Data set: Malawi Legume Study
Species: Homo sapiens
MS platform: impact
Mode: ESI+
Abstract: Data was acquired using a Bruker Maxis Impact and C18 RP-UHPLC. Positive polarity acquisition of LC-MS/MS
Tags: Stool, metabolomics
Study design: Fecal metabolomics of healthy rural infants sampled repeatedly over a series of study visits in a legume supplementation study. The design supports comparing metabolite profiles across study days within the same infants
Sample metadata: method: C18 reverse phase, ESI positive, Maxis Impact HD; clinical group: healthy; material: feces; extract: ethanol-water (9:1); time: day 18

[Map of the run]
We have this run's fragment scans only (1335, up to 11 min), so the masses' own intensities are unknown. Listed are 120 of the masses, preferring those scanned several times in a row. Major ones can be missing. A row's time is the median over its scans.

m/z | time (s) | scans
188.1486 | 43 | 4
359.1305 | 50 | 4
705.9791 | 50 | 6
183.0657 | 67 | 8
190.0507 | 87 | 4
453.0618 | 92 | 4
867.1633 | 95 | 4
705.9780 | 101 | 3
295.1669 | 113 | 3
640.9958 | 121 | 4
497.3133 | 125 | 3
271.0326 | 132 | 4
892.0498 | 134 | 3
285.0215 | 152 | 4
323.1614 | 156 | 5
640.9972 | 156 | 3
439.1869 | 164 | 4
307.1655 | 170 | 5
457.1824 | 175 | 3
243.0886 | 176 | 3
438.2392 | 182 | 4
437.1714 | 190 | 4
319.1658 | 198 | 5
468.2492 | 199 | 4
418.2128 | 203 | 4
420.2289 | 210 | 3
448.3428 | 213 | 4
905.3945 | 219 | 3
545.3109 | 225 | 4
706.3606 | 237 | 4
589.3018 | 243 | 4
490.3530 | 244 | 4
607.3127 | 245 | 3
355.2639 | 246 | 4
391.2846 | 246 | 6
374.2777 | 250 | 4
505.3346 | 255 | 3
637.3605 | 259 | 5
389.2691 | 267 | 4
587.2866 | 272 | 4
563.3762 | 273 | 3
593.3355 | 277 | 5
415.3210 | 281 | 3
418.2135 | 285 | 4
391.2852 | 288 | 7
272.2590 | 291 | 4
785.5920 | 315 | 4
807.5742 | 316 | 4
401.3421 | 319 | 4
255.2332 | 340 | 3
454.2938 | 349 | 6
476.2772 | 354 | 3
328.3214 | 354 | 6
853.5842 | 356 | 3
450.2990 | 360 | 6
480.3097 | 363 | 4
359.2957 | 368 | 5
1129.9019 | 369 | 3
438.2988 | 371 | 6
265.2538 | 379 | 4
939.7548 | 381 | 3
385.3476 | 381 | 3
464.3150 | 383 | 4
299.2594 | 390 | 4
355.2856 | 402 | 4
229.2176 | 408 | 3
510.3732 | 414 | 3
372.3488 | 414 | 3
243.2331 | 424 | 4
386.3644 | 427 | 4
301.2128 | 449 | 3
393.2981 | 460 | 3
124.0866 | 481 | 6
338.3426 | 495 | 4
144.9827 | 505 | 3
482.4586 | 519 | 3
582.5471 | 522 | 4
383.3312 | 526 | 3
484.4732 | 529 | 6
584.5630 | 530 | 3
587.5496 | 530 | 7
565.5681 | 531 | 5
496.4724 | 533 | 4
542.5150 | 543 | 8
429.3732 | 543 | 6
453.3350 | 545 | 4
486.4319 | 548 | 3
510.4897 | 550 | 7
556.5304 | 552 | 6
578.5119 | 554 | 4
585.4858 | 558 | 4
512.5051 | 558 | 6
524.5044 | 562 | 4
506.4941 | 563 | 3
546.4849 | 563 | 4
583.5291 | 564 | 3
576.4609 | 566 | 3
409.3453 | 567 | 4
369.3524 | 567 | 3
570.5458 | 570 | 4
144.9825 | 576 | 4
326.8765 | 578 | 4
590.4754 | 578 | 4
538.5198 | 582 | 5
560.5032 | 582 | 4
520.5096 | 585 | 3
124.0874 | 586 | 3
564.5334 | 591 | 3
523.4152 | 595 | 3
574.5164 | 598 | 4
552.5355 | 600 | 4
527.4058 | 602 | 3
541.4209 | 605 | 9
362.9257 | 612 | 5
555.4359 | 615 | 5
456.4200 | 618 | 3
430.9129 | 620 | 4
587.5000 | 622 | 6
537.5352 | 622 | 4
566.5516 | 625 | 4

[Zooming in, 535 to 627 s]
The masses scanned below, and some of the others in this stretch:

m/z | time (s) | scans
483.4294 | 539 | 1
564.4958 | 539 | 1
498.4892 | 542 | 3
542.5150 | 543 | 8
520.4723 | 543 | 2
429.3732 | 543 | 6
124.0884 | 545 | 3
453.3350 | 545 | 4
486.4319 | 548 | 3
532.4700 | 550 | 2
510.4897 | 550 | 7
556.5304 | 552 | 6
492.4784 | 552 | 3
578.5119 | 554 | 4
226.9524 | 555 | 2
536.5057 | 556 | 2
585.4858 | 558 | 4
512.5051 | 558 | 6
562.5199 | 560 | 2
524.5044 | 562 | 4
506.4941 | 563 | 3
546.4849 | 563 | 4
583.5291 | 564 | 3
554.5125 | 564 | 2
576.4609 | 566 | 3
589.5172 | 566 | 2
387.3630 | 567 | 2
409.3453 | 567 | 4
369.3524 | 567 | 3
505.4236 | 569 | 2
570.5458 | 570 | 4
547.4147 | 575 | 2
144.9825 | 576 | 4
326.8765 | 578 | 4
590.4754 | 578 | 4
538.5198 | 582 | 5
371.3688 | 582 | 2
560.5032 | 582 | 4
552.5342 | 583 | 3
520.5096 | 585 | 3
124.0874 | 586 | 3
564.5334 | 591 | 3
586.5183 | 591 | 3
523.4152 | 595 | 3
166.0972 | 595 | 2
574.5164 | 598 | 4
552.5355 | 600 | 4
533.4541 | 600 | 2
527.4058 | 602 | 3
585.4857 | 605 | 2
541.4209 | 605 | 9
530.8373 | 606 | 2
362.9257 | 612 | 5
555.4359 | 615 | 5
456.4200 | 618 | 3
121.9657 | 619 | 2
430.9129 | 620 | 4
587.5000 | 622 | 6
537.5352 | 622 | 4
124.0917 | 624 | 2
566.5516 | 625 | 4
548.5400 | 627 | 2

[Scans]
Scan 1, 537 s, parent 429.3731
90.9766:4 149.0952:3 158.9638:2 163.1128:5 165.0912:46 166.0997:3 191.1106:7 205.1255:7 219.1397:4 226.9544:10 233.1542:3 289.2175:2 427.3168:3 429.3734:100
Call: Composition C29H49O2+; not identified further.
Fragment ions: m/z 429.3734 C29H49O2+ (precursor); m/z 289.2175 C19H29O2+ loss of C10H20; m/z 233.1542 C15H21O2+ loss of C14H28; m/z 219.1397 C14H19O2+; m/z 165.0912 C10H13O2+; m/z 163.1128 C11H15O+; m/z 149.0952 C10H13O+

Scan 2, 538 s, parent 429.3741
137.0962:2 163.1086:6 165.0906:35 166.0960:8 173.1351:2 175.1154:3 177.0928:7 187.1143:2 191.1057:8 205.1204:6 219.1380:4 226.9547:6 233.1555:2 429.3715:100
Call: Composition C29H49O2+; not identified further.
Fragment ions: m/z 429.3715 C29H49O2+ (precursor); m/z 233.1555 C15H21O2+ loss of C14H28; m/z 219.1380 C14H19O2+; m/z 205.1204 C13H17O2+; m/z 191.1057 C12H15O2+; m/z 177.0928 C11H13O2+; m/z 165.0906 C10H13O2+; m/z 137.0962 C9H13O+

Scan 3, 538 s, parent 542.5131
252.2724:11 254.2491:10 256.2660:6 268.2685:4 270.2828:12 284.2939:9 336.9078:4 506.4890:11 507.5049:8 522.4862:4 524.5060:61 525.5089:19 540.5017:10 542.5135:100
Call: Tentative composition C33H68NO4+.
Fragment ions: m/z 542.5135 C33H68NO4+ (precursor); m/z 524.5060 C33H66NO3+ loss of H2O; m/z 506.4890 C33H64NO2+ loss of 2 H2O; m/z 284.2939 C18H38NO+; m/z 256.2660 C16H34NO+; m/z 254.2491 C16H32NO+

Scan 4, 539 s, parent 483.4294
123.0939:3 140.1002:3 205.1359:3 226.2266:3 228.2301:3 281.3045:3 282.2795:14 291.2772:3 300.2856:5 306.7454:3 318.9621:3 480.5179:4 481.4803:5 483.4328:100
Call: No annotation.

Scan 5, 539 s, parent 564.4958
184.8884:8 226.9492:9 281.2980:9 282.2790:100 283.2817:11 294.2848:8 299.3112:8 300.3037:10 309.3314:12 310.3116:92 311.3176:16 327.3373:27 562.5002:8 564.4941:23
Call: Tentatively the lipid Cer 33:0;O3 (C33H67NO4, [M+Na]+). Another ion of the same compound would help confirm this.
Fragment ions: m/z 564.4941 C33H67NNaO4+ (precursor); m/z 310.3116 C20H40NO+; m/z 282.2790 C18H36NO+

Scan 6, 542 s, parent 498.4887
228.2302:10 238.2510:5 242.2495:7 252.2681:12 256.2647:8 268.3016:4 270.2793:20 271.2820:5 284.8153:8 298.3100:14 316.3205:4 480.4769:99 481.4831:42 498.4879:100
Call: C31H64NO3+; most likely C31H63NO3 as [M+H]+. No structure assigned. Class: Sphingolipids.
Fragment ions: m/z 498.4879 C31H64NO3+ (precursor); m/z 480.4769 C31H62NO2+ loss of H2O; m/z 316.3205 C19H42NO2+ loss of C12H22O; m/z 298.3100 C19H40NO+; m/z 270.2793 C17H36NO+; m/z 268.3016 C18H38N+; m/z 256.2647 C16H34NO+; m/z 252.2681 C17H34N+; m/z 242.2495 C15H32NO+; m/z 238.2510 C16H32N+; m/z 228.2302 C14H30NO+

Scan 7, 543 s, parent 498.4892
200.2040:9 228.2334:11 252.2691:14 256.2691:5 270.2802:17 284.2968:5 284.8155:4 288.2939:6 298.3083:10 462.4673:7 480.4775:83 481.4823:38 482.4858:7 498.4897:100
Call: C31H64NO3+; most likely C31H63NO3 as [M+H]+. No structure assigned. Class: Sphingolipids.
Fragment ions: m/z 498.4897 C31H64NO3+ (precursor); m/z 480.4775 C31H62NO2+ loss of H2O; m/z 462.4673 C31H60NO+ loss of 2 H2O; m/z 298.3083 C19H40NO+; m/z 284.2968 C18H38NO+; m/z 270.2802 C17H36NO+; m/z 252.2691 C17H34N+; m/z 228.2334 C14H30NO+

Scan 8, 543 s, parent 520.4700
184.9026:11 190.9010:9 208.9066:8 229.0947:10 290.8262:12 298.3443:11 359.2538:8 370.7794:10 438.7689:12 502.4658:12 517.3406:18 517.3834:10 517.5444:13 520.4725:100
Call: Elutes with scan 6, and the two masses fit one molecule, C31H63NO3, as [M+H]+ there and [M+Na]+ here. So this ion is probably C31H63NNaO3+.

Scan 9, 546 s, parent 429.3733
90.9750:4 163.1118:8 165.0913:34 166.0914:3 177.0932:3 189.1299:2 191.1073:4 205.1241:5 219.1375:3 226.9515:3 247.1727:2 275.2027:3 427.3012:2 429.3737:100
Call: Composition C29H49O2+; not identified further. Class: Prenol lipids.
Fragment ions: m/z 429.3737 C29H49O2+ (precursor); m/z 275.2027 C18H27O2+ loss of C11H22; m/z 219.1375 C14H19O2+; m/z 205.1241 C13H17O2+; m/z 191.1073 C12H15O2+; m/z 177.0932 C11H13O2+; m/z 165.0913 C10H13O2+; m/z 163.1118 C11H15O+
Ranked candidates for C29H48O2 [M+H]+: Cc1c(C)c2c(c(C)c1O)CCC(C)(C=CCC(C)CCCC(C)CCCC(C)C)O2 0.26; something else 0.74

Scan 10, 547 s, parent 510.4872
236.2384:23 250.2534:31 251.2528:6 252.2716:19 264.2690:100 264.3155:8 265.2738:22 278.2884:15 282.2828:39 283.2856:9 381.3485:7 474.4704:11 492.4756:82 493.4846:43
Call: Lipid: Cer 32:1;O2 (C32H63NO3, [M+H]+). Only the total of carbons and double bonds is known.
Fragment ions: m/z 492.4756 C32H62NO2+ loss of H2O; m/z 474.4704 C32H60NO+ loss of 2 H2O; m/z 264.2690 C18H34N+; m/z 252.2716 C17H34N+; m/z 250.2534 C17H32N+; m/z 236.2384 C16H30N+

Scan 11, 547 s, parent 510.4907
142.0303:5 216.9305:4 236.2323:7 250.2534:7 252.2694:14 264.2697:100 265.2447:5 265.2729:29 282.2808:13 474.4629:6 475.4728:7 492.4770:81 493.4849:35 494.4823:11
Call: Lipid: Cer 18:1;O2/14:0 (C32H63NO3, [M+H]+).
Fragment ions: m/z 492.4770 C32H62NO2+ loss of H2O; m/z 474.4629 C32H60NO+ loss of 2 H2O; m/z 282.2808 C18H36NO+; m/z 264.2697 C18H34N+; m/z 252.2694 C17H34N+; m/z 250.2534 C17H32N+

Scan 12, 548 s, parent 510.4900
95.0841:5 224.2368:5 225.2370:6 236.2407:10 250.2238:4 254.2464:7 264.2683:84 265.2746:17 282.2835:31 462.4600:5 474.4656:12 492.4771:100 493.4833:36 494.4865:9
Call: [M+H]+ of Cer 18:1;O2/14:0, C32H63NO3 (rule-based lipid annotation).
Fragment ions: m/z 492.4771 C32H62NO2+ loss of H2O; m/z 474.4656 C32H60NO+ loss of 2 H2O; m/z 264.2683 C18H34N+; m/z 254.2464 C16H32NO+; m/z 224.2368 C15H30N+; m/z 95.0841 C7H11+

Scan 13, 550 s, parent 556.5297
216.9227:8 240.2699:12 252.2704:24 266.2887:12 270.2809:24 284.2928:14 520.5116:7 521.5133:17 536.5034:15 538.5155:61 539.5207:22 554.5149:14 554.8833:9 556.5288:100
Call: Tentative composition C34H70NO4+.
Fragment ions: m/z 556.5288 C34H70NO4+ (precursor); m/z 538.5155 C34H68NO3+ loss of H2O; m/z 520.5116 C34H66NO2+ loss of 2 H2O; m/z 284.2928 C18H38NO+; m/z 270.2809 C17H36NO+; m/z 252.2704 C17H34N+; m/z 240.2699 C16H34N+

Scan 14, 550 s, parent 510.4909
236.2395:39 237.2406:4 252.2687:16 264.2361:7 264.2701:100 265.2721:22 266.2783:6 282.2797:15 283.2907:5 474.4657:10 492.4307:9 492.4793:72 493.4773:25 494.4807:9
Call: Fragments are those of a ceramide. Mass fits Cer 32:1;O2, C32H63NO3, as [M+H]+. Only the total of carbons and double bonds is known.
Fragment ions: m/z 492.4793 C32H62NO2+ loss of H2O; m/z 474.4657 C32H60NO+ loss of 2 H2O; m/z 282.2797 C18H36NO+; m/z 264.2701 C18H34N+; m/z 252.2687 C17H34N+; m/z 236.2395 C16H30N+

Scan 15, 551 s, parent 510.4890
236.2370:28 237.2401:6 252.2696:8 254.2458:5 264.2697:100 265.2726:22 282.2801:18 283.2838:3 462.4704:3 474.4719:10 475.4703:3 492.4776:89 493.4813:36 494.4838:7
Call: The fragments point to ceramide: Cer 18:1;O2/14:0, C32H63NO3, [M+H]+. Double-bond positions are not determined.
Fragment ions: m/z 492.4776 C32H62NO2+ loss of H2O; m/z 474.4719 C32H60NO+ loss of 2 H2O; m/z 282.2801 C18H36NO+; m/z 264.2697 C18H34N+; m/z 254.2458 C16H32NO+; m/z 252.2696 C17H34N+; m/z 236.2370 C16H30N+

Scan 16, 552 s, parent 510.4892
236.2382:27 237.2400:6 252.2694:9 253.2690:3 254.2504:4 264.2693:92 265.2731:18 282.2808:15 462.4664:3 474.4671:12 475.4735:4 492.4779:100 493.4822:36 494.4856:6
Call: Level 3: Cer 18:1;O2/14:0 | C32H63NO3 | [M+H]+. Double-bond positions are not determined.
Fragment ions: m/z 492.4779 C32H62NO2+ loss of H2O; m/z 474.4671 C32H60NO+ loss of 2 H2O; m/z 282.2808 C18H36NO+; m/z 264.2693 C18H34N+; m/z 252.2694 C17H34N+; m/z 236.2382 C16H30N+

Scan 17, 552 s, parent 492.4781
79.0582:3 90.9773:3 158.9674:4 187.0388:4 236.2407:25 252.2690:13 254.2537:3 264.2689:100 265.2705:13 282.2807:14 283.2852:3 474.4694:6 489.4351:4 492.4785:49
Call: Appears at about the same time as scan 10, and together they fit one molecule, C32H63NO3, as [M+H]+ there and [M+H-H2O]+ here. So this ion is probably C32H62NO2+.
Fragment ions: m/z 492.4785 C32H62NO2+ (precursor); m/z 474.4694 C32H60NO+ loss of H2O; m/z 282.2807 C18H36NO+; m/z 264.2689 C18H34N+; m/z 252.2690 C17H34N+

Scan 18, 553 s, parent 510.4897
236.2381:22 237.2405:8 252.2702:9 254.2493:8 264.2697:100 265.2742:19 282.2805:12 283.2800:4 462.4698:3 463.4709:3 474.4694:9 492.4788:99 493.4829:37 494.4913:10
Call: [M+H]+ of Cer 18:1;O2/14:0, C32H63NO3 (rule-based lipid annotation). Double-bond positions are not determined.
Fragment ions: m/z 492.4788 C32H62NO2+ loss of H2O; m/z 474.4694 C32H60NO+ loss of 2 H2O; m/z 282.2805 C18H36NO+; m/z 264.2697 C18H34N+; m/z 254.2493 C16H32NO+; m/z 252.2702 C17H34N+; m/z 236.2381 C16H30N+

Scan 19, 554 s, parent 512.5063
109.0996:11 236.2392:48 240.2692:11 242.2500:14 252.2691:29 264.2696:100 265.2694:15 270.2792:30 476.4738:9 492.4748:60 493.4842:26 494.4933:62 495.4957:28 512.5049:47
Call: C32H66NO3+; most likely C32H65NO3 as [M+H]+. No structure assigned. Class: Sphingolipids.
Fragment ions: m/z 512.5049 C32H66NO3+ (precursor); m/z 494.4933 C32H64NO2+ loss of H2O; m/z 270.2792 C17H36NO+; m/z 264.2696 C18H34N+; m/z 252.2691 C17H34N+; m/z 242.2500 C15H32NO+; m/z 240.2692 C16H34N+; m/z 236.2392 C16H30N+; m/z 109.0996 C8H13+

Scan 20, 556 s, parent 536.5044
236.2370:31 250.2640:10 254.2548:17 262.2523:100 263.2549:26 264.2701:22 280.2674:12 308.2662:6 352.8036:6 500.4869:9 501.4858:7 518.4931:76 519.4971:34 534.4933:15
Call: Composition C34H66NO3+; not identified further. Class: Sphingolipids.
Fragment ions: m/z 518.4931 C34H64NO2+ loss of H2O; m/z 500.4869 C34H62NO+ loss of 2 H2O; m/z 264.2701 C18H34N+; m/z 262.2523 C18H32N+; m/z 236.2370 C16H30N+

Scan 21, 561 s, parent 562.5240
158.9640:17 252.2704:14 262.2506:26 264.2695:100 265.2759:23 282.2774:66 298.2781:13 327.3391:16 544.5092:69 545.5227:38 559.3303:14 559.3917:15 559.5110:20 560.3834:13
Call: Cer 18:1;O2/18:2, C36H67NO3, [M+H]+; ceramide by its class-specific fragments. Double-bond positions are not determined.
Fragment ions: m/z 544.5092 C36H66NO2+ loss of H2O; m/z 282.2774 C18H36NO+; m/z 264.2695 C18H34N+; m/z 262.2506 C18H32N+; m/z 252.2704 C17H34N+

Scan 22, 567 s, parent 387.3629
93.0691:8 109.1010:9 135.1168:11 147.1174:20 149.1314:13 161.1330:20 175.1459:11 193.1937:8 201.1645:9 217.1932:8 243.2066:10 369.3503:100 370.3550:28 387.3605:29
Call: Composition C27H47O+; not identified further. Class: Steroids and steroid derivatives.
Fragment ions: m/z 387.3605 C27H47O+ (precursor); m/z 369.3503 C27H45+ loss of H2O; m/z 217.1932 C16H25+ loss of C11H22O; m/z 201.1645 C15H21+ loss of C12H26O; m/z 193.1937 C14H25+ loss of C13H22O; m/z 161.1330 C12H17+; m/z 149.1314 C11H17+; m/z 147.1174 C11H15+; m/z 135.1168 C10H15+; m/z 109.1010 C8H13+; m/z 93.0691 C7H9+

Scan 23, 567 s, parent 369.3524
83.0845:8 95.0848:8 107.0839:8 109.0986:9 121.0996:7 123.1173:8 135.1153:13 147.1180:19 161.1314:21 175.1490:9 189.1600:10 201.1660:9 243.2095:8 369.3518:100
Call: Composition C27H45+; not identified further. Class: Steroids and steroid derivatives. Possibly formed in the source.
Fragment ions: m/z 369.3518 C27H45+ (precursor); m/z 243.2095 C18H27+ loss of C9H18; m/z 201.1660 C15H21+ loss of C12H24; m/z 175.1490 C13H19+ loss of C14H26; m/z 161.1314 C12H17+; m/z 147.1180 C11H15+; m/z 135.1153 C10H15+; m/z 123.1173 C9H15+; m/z 121.0996 C9H13+; m/z 95.0848 C7H11+; m/z 83.0845 C6H11+

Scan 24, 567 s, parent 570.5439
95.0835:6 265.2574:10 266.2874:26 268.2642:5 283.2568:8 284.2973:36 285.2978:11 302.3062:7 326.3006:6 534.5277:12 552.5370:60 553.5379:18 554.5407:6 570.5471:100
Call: Lipid Cer 35:0;O3 (C35H71NO4, [M+H]+); chains and positions are not fixed.
Fragment ions: m/z 570.5471 C35H72NO4+ (precursor); m/z 552.5370 C35H70NO3+ loss of H2O; m/z 534.5277 C35H68NO2+ loss of 2 H2O; m/z 302.3062 C18H40NO2+; m/z 284.2973 C18H38NO+; m/z 268.2642 C17H34NO+; m/z 266.2874 C18H36N+

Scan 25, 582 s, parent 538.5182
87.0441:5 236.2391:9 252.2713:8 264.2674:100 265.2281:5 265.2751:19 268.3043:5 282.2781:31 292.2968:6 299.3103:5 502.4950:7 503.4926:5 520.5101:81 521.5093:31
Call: Lipid: Cer 18:1;O2/16:0 (C34H67NO3, [M+H]+).
Fragment ions: m/z 520.5101 C34H66NO2+ loss of H2O; m/z 502.4950 C34H64NO+ loss of 2 H2O; m/z 282.2781 C18H36NO+; m/z 264.2674 C18H34N+; m/z 252.2713 C17H34N+; m/z 236.2391 C16H30N+; m/z 87.0441 C4H7O2+

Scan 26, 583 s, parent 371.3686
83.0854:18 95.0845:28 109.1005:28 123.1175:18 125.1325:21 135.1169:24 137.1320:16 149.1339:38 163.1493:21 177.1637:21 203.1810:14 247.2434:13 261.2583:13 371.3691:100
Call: Composition C27H47+; not identified further. Class: Steroids and steroid derivatives.
Fragment ions: m/z 371.3691 C27H47+ (precursor); m/z 261.2583 C19H33+ loss of C8H14; m/z 247.2434 C18H31+ loss of C9H16; m/z 203.1810 C15H23+ loss of C12H24; m/z 177.1637 C13H21+ loss of C14H26; m/z 163.1493 C12H19+; m/z 149.1339 C11H17+; m/z 137.1320 C10H17+; m/z 135.1169 C10H15+; m/z 125.1325 C9H17+; m/z 123.1175 C9H15+; m/z 109.1005 C8H13+; m/z 95.0845 C7H11+; m/z 83.0854 C6H11+

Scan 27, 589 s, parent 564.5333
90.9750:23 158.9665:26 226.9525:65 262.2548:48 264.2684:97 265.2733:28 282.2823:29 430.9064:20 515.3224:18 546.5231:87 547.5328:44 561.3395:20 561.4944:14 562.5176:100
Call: Cer 36:2;O2, C36H69NO3, [M+H]+; ceramide by its class-specific fragments. Sum composition; the individual chains are not resolved.
Fragment ions: m/z 546.5231 C36H68NO2+ loss of H2O; m/z 282.2823 C18H36NO+; m/z 264.2684 C18H34N+; m/z 262.2548 C18H32N+

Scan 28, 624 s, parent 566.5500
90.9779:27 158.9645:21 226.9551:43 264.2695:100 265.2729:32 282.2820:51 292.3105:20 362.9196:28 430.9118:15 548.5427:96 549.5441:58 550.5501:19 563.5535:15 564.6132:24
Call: [M+H]+ of Cer 18:1;O2/18:0, C36H71NO3 (rule-based lipid annotation).
Fragment ions: m/z 548.5427 C36H70NO2+ loss of H2O; m/z 282.2820 C18H36NO+; m/z 264.2695 C18H34N+

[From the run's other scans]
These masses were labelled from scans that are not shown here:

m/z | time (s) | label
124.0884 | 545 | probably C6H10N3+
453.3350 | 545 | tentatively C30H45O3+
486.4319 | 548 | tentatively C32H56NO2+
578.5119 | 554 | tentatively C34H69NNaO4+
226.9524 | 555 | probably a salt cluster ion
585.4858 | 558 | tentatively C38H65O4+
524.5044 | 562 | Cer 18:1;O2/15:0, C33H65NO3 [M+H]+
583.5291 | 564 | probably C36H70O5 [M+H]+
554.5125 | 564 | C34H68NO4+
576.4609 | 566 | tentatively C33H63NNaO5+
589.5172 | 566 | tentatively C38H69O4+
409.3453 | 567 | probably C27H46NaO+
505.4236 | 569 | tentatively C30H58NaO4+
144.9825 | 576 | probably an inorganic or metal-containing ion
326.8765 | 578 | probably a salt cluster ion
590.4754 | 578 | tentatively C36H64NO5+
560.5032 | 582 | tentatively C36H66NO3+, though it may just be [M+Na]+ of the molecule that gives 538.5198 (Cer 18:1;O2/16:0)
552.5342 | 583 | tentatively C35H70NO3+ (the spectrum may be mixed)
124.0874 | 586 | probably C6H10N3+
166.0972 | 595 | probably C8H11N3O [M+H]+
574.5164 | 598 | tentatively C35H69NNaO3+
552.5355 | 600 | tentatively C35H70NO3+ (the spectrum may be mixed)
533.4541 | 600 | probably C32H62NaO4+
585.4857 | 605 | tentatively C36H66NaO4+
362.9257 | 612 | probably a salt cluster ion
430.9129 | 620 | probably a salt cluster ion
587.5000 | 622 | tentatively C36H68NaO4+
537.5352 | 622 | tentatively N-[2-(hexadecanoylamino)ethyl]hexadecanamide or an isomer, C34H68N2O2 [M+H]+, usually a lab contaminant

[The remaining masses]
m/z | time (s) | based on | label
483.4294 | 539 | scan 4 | unknown
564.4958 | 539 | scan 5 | tentatively Cer 33:0;O3, C33H67NO4 [M+Na]+
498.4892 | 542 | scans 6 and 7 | probably C31H63NO3 [M+H]+
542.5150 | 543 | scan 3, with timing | probably [M+H]+ of the molecule that gives 564.4958 (tentatively Cer 33:0;O3)
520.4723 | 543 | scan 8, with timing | probably [M+Na]+ of the molecule that gives 498.4892 (C31H63NO3)
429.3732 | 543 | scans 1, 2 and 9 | C29H49O2+
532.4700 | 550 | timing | probably [M+Na]+ of the molecule that gives 510.4897 (Cer 32:1;O2)
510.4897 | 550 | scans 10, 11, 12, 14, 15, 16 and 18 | Cer 32:1;O2, C32H63NO3 [M+H]+
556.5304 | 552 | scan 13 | tentatively C34H70NO4+
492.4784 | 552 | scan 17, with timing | probably [M+H-H2O]+ of the molecule that gives 510.4897 (Cer 32:1;O2)
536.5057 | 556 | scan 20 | C34H66NO3+
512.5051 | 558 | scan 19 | probably C32H65NO3 [M+H]+
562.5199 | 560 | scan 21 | Cer 18:1;O2/18:2, C36H67NO3 [M+H]+
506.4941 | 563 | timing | probably [M+H-H2O]+ of the molecule that gives 524.5044 (Cer 18:1;O2/15:0)
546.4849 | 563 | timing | probably [M+Na]+ of the molecule that gives 524.5044 (Cer 18:1;O2/15:0)
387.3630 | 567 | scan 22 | C27H47O+
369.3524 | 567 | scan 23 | C27H45+
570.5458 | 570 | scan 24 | Cer 35:0;O3, C35H71NO4 [M+H]+
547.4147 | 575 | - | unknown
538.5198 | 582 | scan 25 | Cer 18:1;O2/16:0, C34H67NO3 [M+H]+
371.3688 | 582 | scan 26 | C27H47+
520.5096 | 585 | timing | probably [M+H-H2O]+ of the molecule that gives 538.5198 (Cer 18:1;O2/16:0)
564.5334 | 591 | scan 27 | Cer 36:2;O2, C36H69NO3 [M+H]+
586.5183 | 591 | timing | probably [M+Na]+ of the molecule that gives 564.5334 (Cer 36:2;O2)
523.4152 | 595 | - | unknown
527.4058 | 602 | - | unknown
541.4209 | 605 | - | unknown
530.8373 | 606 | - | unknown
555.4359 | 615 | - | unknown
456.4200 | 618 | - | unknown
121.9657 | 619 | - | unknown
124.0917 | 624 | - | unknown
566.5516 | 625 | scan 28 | Cer 18:1;O2/18:0, C36H71NO3 [M+H]+
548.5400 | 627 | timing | probably [M+H-H2O]+ of the molecule that gives 566.5516 (Cer 18:1;O2/18:0)

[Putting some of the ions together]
- At 539 s, 2 masses probably come from one molecule, tentatively Cer 33:0;O3 (C33H67NO4): 564.4958 [M+Na]+ and 542.5150 [M+H]+.
- At 542 s, 2 masses probably come from one molecule, C31H63NO3: 498.4892 [M+H]+ and 520.4723 [M+Na]+.
- At 550 s, 3 masses probably come from one molecule, Cer 32:1;O2 (C32H63NO3): 510.4897 [M+H]+, 532.4700 [M+Na]+ and 492.4784 [M+H-H2O]+.
- At 562 s, 3 masses probably come from one molecule, Cer 18:1;O2/15:0 (C33H65NO3): 524.5044 [M+H]+, 546.4849 [M+Na]+ and 506.4941 [M+H-H2O]+.
- At 582 s, 2 masses probably come from one molecule, Cer 18:1;O2/16:0 (C34H67NO3): 538.5198 [M+H]+ and 520.5096 [M+H-H2O]+.
- At 591 s, 2 masses probably come from one molecule, Cer 36:2;O2 (C36H69NO3): 564.5334 [M+H]+ and 586.5183 [M+Na]+.
- At 625 s, 2 masses probably come from one molecule, Cer 18:1;O2/18:0 (C36H71NO3): 566.5516 [M+H]+ and 548.5400 [M+H-H2O]+.